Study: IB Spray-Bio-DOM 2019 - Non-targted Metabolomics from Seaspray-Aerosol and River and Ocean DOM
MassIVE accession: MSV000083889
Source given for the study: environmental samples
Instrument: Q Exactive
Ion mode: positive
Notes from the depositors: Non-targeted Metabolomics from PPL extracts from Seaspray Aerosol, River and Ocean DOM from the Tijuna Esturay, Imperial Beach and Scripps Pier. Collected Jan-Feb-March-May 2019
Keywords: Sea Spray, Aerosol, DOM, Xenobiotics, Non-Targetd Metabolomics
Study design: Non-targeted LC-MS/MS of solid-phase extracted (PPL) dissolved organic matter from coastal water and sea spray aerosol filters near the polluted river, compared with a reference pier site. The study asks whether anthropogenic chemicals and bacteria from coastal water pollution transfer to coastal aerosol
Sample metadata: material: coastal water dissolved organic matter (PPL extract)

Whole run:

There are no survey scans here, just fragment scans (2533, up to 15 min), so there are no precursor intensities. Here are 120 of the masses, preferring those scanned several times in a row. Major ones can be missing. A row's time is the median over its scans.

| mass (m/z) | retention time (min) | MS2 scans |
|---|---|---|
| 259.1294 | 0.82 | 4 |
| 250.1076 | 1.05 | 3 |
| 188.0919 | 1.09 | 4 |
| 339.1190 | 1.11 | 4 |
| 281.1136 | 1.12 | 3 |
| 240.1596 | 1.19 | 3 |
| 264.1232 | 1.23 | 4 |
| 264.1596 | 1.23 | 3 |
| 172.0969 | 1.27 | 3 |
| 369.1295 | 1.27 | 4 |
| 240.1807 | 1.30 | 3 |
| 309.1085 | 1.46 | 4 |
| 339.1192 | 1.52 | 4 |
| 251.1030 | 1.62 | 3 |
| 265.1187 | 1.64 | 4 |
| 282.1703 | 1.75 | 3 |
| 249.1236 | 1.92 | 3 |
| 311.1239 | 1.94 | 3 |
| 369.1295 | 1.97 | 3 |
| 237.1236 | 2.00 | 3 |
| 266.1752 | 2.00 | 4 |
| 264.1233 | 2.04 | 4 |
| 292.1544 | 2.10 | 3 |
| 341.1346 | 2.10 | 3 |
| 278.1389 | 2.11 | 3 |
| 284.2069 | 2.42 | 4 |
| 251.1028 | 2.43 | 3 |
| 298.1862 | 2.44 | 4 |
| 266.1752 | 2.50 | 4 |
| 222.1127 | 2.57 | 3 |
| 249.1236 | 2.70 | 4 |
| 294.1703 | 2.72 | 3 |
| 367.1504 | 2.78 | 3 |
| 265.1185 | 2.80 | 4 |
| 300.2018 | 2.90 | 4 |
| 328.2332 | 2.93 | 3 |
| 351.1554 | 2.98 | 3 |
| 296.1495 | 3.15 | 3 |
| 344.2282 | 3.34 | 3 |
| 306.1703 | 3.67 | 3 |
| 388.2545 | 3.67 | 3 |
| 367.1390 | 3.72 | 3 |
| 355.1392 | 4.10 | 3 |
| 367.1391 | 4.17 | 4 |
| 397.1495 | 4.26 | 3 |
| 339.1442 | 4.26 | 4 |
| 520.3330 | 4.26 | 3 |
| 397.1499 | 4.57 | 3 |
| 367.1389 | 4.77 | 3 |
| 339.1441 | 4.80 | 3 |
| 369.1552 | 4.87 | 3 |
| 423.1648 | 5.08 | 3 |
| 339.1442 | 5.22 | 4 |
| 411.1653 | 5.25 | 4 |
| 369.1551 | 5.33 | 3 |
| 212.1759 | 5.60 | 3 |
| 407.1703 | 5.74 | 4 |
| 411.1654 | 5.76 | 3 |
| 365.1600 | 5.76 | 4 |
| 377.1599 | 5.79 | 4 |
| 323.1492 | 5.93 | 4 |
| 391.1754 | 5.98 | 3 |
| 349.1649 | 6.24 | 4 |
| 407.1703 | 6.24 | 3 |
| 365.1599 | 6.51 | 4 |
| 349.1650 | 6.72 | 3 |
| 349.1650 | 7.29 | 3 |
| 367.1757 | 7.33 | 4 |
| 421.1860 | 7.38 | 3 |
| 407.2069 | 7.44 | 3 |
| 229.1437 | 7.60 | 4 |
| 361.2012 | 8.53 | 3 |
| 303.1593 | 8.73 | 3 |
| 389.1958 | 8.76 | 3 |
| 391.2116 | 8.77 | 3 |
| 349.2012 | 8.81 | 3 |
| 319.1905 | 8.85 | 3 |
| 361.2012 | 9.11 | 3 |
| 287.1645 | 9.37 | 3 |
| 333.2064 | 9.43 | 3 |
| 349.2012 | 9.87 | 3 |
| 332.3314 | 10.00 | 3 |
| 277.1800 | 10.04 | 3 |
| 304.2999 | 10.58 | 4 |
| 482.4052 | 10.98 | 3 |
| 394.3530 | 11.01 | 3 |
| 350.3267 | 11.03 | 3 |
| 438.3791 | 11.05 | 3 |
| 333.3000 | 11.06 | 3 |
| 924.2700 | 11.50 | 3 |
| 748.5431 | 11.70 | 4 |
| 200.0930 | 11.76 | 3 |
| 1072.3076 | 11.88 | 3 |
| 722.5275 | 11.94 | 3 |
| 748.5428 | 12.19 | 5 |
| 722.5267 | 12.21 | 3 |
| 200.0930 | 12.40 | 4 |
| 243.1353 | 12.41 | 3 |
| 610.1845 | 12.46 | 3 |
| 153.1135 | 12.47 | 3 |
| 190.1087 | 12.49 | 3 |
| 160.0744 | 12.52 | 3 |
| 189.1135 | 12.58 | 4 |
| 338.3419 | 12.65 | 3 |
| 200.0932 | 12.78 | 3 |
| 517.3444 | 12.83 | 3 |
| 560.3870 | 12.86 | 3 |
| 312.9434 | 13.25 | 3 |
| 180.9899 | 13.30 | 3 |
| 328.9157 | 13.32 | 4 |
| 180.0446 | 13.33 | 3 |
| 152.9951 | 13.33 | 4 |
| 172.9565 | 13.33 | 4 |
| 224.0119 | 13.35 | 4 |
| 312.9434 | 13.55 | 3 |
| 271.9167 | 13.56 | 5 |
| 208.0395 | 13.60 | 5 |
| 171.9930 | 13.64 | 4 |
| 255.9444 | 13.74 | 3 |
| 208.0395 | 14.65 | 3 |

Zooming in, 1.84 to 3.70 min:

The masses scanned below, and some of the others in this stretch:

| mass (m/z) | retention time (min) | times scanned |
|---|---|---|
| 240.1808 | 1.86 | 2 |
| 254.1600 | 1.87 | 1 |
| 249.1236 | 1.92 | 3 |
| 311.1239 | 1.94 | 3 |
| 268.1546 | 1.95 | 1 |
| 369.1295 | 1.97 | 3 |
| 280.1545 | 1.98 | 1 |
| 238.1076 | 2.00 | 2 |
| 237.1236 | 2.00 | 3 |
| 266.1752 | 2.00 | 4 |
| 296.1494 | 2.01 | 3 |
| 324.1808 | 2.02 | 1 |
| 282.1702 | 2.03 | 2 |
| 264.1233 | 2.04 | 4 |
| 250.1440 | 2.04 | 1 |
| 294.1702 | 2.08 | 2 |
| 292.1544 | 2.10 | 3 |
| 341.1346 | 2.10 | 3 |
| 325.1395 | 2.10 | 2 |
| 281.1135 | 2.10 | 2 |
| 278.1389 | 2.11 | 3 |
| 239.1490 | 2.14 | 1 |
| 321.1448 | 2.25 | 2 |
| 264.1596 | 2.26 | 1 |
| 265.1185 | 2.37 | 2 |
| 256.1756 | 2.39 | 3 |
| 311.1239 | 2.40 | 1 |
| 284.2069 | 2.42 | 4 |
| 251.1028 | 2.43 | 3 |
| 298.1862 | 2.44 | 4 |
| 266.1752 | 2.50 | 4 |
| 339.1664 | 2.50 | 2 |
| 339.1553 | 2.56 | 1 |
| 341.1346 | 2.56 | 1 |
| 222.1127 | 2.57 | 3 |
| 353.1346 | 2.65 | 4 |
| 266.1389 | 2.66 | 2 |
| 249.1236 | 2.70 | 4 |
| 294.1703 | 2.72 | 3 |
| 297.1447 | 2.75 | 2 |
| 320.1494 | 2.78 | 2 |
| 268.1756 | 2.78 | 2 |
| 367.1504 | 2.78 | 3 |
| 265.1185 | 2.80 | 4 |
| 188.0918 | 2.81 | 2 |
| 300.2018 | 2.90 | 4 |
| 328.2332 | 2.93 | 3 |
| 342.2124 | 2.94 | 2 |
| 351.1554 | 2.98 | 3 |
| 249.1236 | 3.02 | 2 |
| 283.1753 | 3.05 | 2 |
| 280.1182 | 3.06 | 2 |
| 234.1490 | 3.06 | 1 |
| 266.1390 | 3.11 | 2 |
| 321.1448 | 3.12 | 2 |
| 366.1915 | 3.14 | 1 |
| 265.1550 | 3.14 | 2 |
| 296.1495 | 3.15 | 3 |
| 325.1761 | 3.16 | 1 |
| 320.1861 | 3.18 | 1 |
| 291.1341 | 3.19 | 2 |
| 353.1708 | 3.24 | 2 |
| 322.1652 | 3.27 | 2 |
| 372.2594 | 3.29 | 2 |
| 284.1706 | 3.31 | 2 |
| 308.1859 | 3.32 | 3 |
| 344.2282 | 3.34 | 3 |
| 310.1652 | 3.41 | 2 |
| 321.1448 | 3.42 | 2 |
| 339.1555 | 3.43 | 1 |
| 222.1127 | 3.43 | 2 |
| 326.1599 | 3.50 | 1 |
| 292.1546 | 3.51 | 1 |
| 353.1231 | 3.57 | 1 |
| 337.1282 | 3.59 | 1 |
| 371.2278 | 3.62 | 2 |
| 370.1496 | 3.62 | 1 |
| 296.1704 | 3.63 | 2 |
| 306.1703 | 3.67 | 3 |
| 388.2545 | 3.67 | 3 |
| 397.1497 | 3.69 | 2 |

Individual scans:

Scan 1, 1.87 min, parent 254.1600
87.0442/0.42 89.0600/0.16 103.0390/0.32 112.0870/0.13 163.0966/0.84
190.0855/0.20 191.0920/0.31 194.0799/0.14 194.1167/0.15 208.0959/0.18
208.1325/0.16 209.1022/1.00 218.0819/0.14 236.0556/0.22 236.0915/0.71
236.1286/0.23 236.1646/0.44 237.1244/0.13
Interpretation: Likely formula C10H20O6 ([M+NH4]+, ion C10H24NO6+).

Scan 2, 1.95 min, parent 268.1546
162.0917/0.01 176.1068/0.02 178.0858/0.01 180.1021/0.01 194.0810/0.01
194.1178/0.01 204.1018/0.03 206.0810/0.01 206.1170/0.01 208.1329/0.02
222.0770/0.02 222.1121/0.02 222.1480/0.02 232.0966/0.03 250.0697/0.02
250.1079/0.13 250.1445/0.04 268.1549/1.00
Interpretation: The ion is C14H22NO4+.

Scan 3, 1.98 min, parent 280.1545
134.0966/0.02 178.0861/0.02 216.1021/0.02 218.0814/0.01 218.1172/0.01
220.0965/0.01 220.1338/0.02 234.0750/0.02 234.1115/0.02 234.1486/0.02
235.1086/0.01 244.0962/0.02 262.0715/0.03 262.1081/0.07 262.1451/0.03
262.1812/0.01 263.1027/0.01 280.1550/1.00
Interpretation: The ion is C15H22NO4+.

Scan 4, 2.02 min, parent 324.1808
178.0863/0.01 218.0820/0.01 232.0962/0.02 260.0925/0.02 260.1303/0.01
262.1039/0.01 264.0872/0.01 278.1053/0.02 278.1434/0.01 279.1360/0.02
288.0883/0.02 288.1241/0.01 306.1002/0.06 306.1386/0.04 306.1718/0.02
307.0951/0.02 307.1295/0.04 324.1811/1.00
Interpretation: Formula: undetermined. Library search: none.

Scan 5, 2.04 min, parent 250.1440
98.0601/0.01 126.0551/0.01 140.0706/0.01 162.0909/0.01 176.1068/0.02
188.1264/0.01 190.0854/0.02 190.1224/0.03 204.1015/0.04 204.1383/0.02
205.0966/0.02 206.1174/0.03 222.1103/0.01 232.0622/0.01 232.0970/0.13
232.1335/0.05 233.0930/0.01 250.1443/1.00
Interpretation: The ion is C14H20NO3+.
Peak formulas, by exact mass: 98.0601: C5H8NO+ | 126.0551: C6H8NO2+ | 140.0706: C7H10NO2+ | 162.0909: C10H12NO+ (C4H8O2 lost) | 176.1068: C11H14NO+ (C3H6O2 lost) | 190.0854: C11H12NO2+ (C3H8O lost) | 190.1224: C12H16NO+ (C2H4O2 lost) | 204.1015: C12H14NO2+ (C2H6O lost) | 204.1383: C13H18NO+ (CH2O2 lost) | 206.1174: C12H16NO2+ (C2H4O lost) | 232.1335: C14H18NO2+ (H2O lost) | 250.1443: precursor

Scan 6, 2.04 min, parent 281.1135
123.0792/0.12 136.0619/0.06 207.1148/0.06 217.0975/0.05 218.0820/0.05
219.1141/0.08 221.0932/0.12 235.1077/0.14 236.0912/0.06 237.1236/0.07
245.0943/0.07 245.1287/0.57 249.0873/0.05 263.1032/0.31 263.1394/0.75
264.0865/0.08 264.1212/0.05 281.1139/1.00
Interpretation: Best ion formula, uncertain: C13H17N2O5+. This spectrum alone may not be enough to confirm it.

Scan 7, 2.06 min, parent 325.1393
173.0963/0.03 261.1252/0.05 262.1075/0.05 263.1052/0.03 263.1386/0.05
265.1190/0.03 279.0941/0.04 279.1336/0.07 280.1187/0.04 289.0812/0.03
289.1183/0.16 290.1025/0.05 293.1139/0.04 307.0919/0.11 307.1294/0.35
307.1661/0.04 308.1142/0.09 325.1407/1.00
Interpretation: Likely formula C15H20N2O6 ([M+H]+, ion C15H21N2O6+).
Peak formulas, by exact mass: 173.0963: C12H13O+ | 262.1075: C14H16NO4+ (CH5NO2 lost) | 263.1386: C14H19N2O3+ (CH2O3 lost) | 265.1190: C13H17N2O4+ (C2H4O2 lost) | 279.1336: C14H19N2O4+ (CH2O2 lost) | 280.1187: C14H18NO5+ (CH3NO lost) | 289.1183: C15H17N2O4+ (2 H2O lost) | 290.1025: C15H16NO5+ (H2O + NH3 lost) | 293.1139: C14H17N2O5+ (CH4O lost) | 307.1294: C15H19N2O5+ (H2O lost) | 308.1142: C15H18NO6+ (NH3 lost) | 325.1407: precursor

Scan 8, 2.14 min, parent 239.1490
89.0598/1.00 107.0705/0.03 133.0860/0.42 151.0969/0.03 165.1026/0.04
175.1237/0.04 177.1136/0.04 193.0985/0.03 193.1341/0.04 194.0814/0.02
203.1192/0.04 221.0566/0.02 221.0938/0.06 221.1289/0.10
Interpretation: [M+H]+ of C10H22O6, probably pentaethylene glycol, OCCOCCOCCOCCOCCO. Class: Organooxygen compounds.
Peak formulas, by exact mass: 89.0598: C4H9O2+ (piece *CCOCCO) | 133.0860: C6H13O3+ (piece *CCOCCOCCO)
Possible structures for C10H22O6 [M+H]+ (probability): pentaethylene glycol, OCCOCCOCCOCCOCCO (0.77) | something else (0.23)

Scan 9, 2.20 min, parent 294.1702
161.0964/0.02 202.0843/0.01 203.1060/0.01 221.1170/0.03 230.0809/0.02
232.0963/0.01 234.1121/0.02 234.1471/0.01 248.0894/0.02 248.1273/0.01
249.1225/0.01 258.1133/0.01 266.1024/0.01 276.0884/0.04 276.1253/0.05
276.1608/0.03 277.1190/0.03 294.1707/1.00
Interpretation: Best ion formula, uncertain: C16H24NO4+.

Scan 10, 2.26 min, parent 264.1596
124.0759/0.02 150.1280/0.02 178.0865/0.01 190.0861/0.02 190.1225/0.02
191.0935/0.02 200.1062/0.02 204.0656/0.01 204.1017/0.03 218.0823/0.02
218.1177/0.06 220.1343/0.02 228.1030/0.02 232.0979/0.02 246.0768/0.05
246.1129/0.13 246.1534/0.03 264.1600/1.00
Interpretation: Best ion formula, uncertain: C15H22NO3+. This scan alone may not settle the call.

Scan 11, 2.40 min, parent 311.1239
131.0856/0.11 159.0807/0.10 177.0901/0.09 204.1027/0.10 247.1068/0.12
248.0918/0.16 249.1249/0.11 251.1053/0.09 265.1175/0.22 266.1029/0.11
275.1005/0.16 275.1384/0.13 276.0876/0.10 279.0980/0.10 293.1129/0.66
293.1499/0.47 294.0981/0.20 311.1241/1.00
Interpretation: Likely formula C14H18N2O6 ([M+H]+, ion C14H19N2O6+).
Peak formulas, by exact mass: 131.0856: C10H11+ | 159.0807: C11H11O+ | 204.1027: C12H14NO2+ | 248.0918: C13H14NO4+ (CH5NO2 lost) | 266.1029: C13H16NO5+ (CH3NO lost) | 276.0876: C14H14NO5+ (H2O + NH3 lost) | 279.0980: C13H15N2O5+ (CH4O lost) | 293.1129: C14H17N2O5+ (H2O lost) | 294.0981: C14H16NO6+ (NH3 lost) | 311.1241: precursor

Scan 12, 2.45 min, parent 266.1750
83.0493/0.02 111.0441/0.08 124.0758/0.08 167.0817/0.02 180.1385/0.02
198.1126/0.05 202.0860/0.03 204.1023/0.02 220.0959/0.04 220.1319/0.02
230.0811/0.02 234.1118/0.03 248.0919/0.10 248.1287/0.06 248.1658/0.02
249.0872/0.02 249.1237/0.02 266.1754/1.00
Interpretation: Best ion formula, uncertain: C15H24NO3+.

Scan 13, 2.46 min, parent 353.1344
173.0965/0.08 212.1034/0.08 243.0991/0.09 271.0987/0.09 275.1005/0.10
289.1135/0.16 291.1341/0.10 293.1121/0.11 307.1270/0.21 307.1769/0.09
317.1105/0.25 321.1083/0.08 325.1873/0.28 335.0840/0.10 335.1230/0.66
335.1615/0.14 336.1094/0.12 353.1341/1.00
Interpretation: Best ion formula, uncertain: C16H21N2O7+.

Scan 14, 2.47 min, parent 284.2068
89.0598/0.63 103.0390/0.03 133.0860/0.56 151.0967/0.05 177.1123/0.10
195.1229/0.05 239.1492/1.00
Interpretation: [M+NH4]+ of C12H26O6; best candidate, uncertain: 3,6,9,12,15-Pentaoxaheptadecan-1-ol, CCOCCOCCOCCOCCOCCO. Class: Organooxygen compounds.
Peak formulas, by exact mass: 89.0598: C4H9O2+ | 133.0860: C6H13O3+ | 151.0967: C6H15O4+ | 195.1229: C8H19O5+ (C4H11NO lost) | 239.1492: C10H23O6+ (C2H7N lost)
Possible structures for C12H26O6 [M+NH4]+ (probability): 3,6,9,12,15-Pentaoxaheptadecan-1-ol, CCOCCOCCOCCOCCOCCO (0.55) | something else (0.45)

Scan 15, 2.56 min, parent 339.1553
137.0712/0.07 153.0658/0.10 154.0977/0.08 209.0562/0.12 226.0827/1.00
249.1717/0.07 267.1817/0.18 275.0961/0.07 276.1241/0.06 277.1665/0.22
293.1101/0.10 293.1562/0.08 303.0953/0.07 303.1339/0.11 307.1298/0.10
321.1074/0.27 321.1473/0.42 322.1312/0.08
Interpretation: Losses from the precursor: CH4O to 307.1298, 2 H2O to 303.1339. Low-mass fragments fit 154.0977 C7H12N3O+, 153.0658 C7H9N2O2+, 137.0712 C7H9N2O+. Formula: undetermined. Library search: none.

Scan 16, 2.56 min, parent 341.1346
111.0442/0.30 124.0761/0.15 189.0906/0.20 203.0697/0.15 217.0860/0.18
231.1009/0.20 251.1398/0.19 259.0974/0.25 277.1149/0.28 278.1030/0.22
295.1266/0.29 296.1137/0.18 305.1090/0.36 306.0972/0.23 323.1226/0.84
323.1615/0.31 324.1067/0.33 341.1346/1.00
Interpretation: The ion is C15H21N2O7+.
Peak formulas, by exact mass: 111.0442: C6H7O2+ | 124.0761: C7H10NO+ | 189.0906: C12H13O2+ | 203.0697: C12H11O3+ | 217.0860: C13H13O3+ | 231.1009: C14H15O3+ | 251.1398: C13H19N2O3+ (C2H2O4 lost) | 278.1030: C14H16NO5+ (CH5NO2 lost) | 296.1137: C14H18NO6+ (CH3NO lost) | 306.0972: C15H16NO6+ (H2O + NH3 lost) | 341.1346: precursor

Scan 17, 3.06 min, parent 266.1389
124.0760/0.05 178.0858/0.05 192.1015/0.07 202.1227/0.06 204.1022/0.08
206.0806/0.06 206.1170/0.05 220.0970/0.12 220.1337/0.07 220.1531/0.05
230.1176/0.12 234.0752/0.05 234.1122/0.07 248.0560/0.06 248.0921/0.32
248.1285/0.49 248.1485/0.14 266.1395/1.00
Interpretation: Likely calcium adduct ion: CaC11H25NO2Na+.

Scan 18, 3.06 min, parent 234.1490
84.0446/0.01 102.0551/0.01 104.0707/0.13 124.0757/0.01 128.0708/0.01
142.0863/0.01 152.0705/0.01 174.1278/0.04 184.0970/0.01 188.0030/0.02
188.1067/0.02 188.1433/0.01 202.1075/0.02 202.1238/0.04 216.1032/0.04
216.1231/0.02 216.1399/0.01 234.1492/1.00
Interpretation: Best ion formula, uncertain: C14H20NO2+.
Peak formulas, by exact mass: 84.0446: C4H6NO+ | 102.0551: C4H8NO2+ | 104.0707: C4H10NO2+ | 124.0757: C7H10NO+ | 128.0708: C6H10NO2+ | 142.0863: C7H12NO2+ (C7H8 lost) | 152.0705: C8H10NO2+ (C6H10 lost) | 174.1278: C12H16N+ (C2H4O2 lost) | 188.1067: C12H14NO+ (C2H6O lost) | 188.1433: C13H18N+ (CH2O2 lost) | 202.1238: C13H16NO+ (CH4O lost) | 234.1492: precursor

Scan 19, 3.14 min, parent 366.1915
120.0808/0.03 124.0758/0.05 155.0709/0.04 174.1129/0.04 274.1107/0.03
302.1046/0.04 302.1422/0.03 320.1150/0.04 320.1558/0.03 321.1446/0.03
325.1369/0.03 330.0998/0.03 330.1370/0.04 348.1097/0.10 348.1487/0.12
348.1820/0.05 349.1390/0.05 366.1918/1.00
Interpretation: Losses from the precursor: H2O to 348.1820. Low-mass fragments fit 174.1129 C8H16NO3+, 155.0709 C8H11O3+, 124.0758 C7H10NO+, 120.0808 C8H10N+. Formula: undetermined. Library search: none.

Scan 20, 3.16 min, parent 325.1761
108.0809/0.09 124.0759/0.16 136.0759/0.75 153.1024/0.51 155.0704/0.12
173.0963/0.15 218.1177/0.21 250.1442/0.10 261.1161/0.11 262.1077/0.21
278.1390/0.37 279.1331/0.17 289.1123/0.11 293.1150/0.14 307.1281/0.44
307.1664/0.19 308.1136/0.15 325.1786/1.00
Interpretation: Losses from the precursor: H2O to 307.1664, C2H5NO2 to 250.1442. Low-mass fragments fit 155.0704 C8H11O3+, 153.1024 C8H13N2O+, 136.0759 C8H10NO+, 124.0759 C7H10NO+, 108.0809 C7H10N+. Formula: undetermined. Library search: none.

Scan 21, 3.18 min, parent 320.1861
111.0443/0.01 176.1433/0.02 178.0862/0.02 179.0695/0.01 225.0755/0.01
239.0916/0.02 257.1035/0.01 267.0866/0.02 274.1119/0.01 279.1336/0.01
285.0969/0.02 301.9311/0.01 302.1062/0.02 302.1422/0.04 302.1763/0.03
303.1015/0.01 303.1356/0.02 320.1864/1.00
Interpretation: Best ion formula, uncertain: C18H26NO4+. This scan alone may not settle the call.

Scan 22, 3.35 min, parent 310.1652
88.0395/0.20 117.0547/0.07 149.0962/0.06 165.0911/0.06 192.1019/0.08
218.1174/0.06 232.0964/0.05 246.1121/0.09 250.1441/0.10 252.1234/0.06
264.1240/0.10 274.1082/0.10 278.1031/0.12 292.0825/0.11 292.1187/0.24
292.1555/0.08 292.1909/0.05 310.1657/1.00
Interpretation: The ion is C16H24NO5+.
Peak formulas, by exact mass: 88.0395: C3H6NO2+ | 117.0547: C5H9O3+ | 149.0962: C10H13O+ | 165.0911: C10H13O2+ | 192.1019: C11H14NO2+ | 218.1174: C13H16NO2+ (C3H8O3 lost) | 232.0964: C13H14NO3+ | 246.1121: C14H16NO3+ | 250.1441: C14H20NO3+ (C2H4O2 lost) | 252.1234: C13H18NO4+ (C3H6O lost) | 264.1240: C14H18NO4+ (C2H6O lost) | 292.1555: C16H22NO4+ (H2O lost) | 310.1657: precursor

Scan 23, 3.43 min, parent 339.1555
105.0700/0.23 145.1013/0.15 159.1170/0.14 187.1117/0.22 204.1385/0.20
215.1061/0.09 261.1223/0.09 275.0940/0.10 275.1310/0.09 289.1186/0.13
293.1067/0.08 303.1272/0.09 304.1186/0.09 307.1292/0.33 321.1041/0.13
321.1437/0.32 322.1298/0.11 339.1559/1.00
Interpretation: Best ion formula, uncertain: C16H23N2O6+.
Peak formulas, by exact mass: 105.0700: C8H9+ | 145.1013: C11H13+ | 159.1170: C12H15+ | 187.1117: C13H15O+ | 204.1385: C13H18NO+ | 215.1061: C14H15O2+ | 289.1186: C15H17N2O4+ | 304.1186: C16H18NO5+ (H2O + NH3 lost) | 307.1292: C15H19N2O5+ (CH4O lost) | 322.1298: C16H20NO6+ (NH3 lost) | 339.1559: precursor
Possible structures for C16H22N2O6 [M+H]+ (probability): Pyriferine b, C=C1CCC(OC)C(=O)C1=C(O)C1(C)NC(=O)CCC(N)C(=O)O1 (0.10) | something else (0.90)

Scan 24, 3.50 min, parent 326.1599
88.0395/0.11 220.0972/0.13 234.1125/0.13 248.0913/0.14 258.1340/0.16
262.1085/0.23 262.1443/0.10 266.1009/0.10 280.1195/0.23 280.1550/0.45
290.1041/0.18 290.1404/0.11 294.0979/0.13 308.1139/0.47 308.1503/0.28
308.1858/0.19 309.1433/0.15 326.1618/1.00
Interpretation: Likely formula C16H23NO6 ([M+H]+, ion C16H24NO6+).
Peak formulas, by exact mass: 88.0395: C3H6NO2+ | 220.0972: C12H14NO3+ | 234.1125: C13H16NO3+ (C3H8O3 lost) | 248.0913: C13H14NO4+ | 258.1340: C12H20NO5+ (C4H4O lost) | 262.1085: C14H16NO4+ | 262.1443: C15H20NO3+ (CH2O2 + H2O lost) | 280.1550: C15H22NO4+ (CH2O2 lost) | 308.1503: C16H22NO5+ (H2O lost) | 326.1618: precursor

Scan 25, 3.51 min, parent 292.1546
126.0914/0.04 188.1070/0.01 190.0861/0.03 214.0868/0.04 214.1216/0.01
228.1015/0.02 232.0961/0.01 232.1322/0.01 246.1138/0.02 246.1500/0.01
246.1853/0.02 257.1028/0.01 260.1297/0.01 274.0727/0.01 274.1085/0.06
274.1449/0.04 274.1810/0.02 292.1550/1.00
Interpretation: The ion is C16H22NO4+.
Peak formulas, by exact mass: 126.0914: C7H12NO+ | 188.1070: C12H14NO+ | 190.0861: C11H12NO2+ | 214.0868: C13H12NO2+ | 228.1015: C14H14NO2+ | 232.0961: C13H14NO3+ (C3H8O lost) | 246.1500: C15H20NO2+ (CH2O2 lost) | 274.1449: C16H20NO3+ (H2O lost) | 292.1550: precursor

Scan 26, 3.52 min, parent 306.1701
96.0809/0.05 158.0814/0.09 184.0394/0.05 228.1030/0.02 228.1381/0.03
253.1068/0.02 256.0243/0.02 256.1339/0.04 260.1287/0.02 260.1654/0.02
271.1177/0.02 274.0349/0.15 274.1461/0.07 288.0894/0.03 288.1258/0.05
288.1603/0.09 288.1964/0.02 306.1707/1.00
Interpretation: Likely formula C17H23NO4 ([M+H]+, ion C17H24NO4+).

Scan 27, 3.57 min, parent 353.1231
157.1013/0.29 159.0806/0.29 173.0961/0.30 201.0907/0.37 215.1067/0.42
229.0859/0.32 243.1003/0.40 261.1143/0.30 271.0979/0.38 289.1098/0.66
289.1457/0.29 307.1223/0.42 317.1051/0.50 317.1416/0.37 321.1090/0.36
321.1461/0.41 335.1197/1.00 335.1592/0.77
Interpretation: Best ion formula, uncertain: C17H21O8+.

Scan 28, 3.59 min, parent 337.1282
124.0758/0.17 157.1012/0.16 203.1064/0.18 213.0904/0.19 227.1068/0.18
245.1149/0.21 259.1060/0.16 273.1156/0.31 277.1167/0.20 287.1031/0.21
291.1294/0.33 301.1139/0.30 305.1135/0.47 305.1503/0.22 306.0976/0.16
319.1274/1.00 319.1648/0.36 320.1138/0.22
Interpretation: The ion is C17H21O7+. This ion alone may not settle the call.

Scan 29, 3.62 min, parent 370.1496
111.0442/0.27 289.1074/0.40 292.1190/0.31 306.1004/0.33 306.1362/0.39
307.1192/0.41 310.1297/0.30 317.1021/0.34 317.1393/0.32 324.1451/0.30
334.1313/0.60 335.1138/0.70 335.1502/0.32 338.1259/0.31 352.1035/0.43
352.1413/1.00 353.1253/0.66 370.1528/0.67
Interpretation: The ion is C17H24NO8+. This scan alone may not settle the call.

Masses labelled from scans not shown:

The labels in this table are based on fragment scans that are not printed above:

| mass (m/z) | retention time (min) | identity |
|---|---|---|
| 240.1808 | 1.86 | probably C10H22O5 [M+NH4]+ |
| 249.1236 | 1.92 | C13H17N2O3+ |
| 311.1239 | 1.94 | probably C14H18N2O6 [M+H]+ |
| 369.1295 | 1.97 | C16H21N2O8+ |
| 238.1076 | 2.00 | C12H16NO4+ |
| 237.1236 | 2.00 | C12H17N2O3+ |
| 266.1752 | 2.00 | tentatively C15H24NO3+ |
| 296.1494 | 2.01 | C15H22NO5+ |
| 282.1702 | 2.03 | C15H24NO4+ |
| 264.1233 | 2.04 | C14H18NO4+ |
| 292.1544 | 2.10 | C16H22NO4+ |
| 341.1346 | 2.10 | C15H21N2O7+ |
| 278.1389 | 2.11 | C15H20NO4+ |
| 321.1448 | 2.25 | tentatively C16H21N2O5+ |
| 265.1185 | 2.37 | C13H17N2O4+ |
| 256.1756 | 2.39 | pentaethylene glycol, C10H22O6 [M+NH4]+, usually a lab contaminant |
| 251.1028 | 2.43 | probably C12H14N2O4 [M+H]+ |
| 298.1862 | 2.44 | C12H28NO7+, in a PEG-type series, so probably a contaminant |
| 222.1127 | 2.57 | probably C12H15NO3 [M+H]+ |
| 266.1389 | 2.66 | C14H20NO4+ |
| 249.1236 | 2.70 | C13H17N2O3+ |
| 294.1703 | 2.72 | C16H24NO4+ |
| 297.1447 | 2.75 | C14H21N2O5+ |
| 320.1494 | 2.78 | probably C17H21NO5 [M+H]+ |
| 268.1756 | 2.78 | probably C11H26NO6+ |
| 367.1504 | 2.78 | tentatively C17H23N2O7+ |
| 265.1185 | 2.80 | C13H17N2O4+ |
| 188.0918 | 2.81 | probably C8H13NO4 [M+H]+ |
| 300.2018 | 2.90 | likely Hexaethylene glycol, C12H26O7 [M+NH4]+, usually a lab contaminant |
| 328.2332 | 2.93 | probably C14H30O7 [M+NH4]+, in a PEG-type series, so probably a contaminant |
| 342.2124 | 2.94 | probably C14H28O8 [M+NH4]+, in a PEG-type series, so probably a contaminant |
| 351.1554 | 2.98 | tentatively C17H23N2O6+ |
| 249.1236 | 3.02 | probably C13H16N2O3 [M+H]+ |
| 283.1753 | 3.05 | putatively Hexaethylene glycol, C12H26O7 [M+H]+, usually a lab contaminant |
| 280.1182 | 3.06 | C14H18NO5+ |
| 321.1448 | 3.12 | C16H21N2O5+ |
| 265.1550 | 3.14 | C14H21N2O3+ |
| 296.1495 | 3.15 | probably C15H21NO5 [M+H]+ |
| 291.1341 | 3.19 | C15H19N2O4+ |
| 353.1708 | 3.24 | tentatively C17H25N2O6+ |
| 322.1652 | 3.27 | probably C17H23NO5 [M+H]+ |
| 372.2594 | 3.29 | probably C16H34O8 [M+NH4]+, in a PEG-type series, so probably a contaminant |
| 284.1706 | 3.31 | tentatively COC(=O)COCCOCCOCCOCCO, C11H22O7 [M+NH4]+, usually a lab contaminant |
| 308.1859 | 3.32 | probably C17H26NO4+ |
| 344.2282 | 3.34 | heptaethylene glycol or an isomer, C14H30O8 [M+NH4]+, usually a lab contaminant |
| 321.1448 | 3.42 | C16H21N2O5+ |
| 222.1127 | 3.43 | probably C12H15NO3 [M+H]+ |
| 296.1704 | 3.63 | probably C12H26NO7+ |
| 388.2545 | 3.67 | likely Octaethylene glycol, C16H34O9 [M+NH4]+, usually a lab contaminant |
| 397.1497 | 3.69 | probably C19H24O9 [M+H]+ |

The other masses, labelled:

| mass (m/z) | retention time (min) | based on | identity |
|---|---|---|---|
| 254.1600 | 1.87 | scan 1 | probably C10H20O6 [M+NH4]+ |
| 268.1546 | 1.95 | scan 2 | probably C14H22NO4+ |
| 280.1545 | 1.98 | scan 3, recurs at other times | probably C15H22NO4+ (perhaps background, or a peak's tail) |
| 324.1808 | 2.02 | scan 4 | unassigned |
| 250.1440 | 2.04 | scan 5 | C14H20NO3+ |
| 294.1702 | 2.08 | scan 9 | tentatively C16H24NO4+ |
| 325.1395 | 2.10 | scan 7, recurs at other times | probably C15H20N2O6 [M+H]+ (perhaps background, or a peak's tail) |
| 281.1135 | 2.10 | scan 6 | tentatively C13H17N2O5+ |
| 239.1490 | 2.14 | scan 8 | likely pentaethylene glycol, C10H22O6 [M+H]+, usually a lab contaminant |
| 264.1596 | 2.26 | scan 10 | tentatively C15H22NO3+ |
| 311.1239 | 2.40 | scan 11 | probably C14H18N2O6 [M+H]+ |
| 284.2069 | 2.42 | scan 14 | tentatively 3,6,9,12,15-Pentaoxaheptadecan-1-ol, C12H26O6 [M+NH4]+, usually a lab contaminant |
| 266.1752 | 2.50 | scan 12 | tentatively C15H24NO3+ |
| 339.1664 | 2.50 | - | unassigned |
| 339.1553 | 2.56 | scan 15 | unassigned |
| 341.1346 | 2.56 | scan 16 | C15H21N2O7+ |
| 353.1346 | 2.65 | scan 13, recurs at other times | tentatively C16H21N2O7+ (perhaps background, or a peak's tail) |
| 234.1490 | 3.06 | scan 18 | tentatively C14H20NO2+ |
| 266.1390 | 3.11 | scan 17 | probably a calcium adduct ion |
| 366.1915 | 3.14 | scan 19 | unassigned |
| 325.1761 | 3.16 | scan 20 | unassigned |
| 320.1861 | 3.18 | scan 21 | tentatively C18H26NO4+ |
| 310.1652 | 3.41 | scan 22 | C16H24NO5+ |
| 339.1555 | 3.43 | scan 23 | tentatively C16H23N2O6+ |
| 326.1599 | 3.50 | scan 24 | probably C16H23NO6 [M+H]+ |
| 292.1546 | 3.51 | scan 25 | C16H22NO4+ |
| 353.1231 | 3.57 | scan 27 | tentatively C17H21O8+ |
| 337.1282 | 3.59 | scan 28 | probably C17H21O7+ |
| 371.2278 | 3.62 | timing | probably [M+H]+ of the molecule that gives 388.2545 (likely Octaethylene glycol), usually a lab contaminant |
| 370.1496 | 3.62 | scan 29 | probably C17H24NO8+ |
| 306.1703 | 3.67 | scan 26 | probably C17H23NO4 [M+H]+ |

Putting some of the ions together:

- At 3.67 min, 2 masses probably come from one molecule, likely Octaethylene glycol (C16H34O9), usually a lab contaminant: 388.2545 [M+NH4]+ and 371.2278 [M+H]+.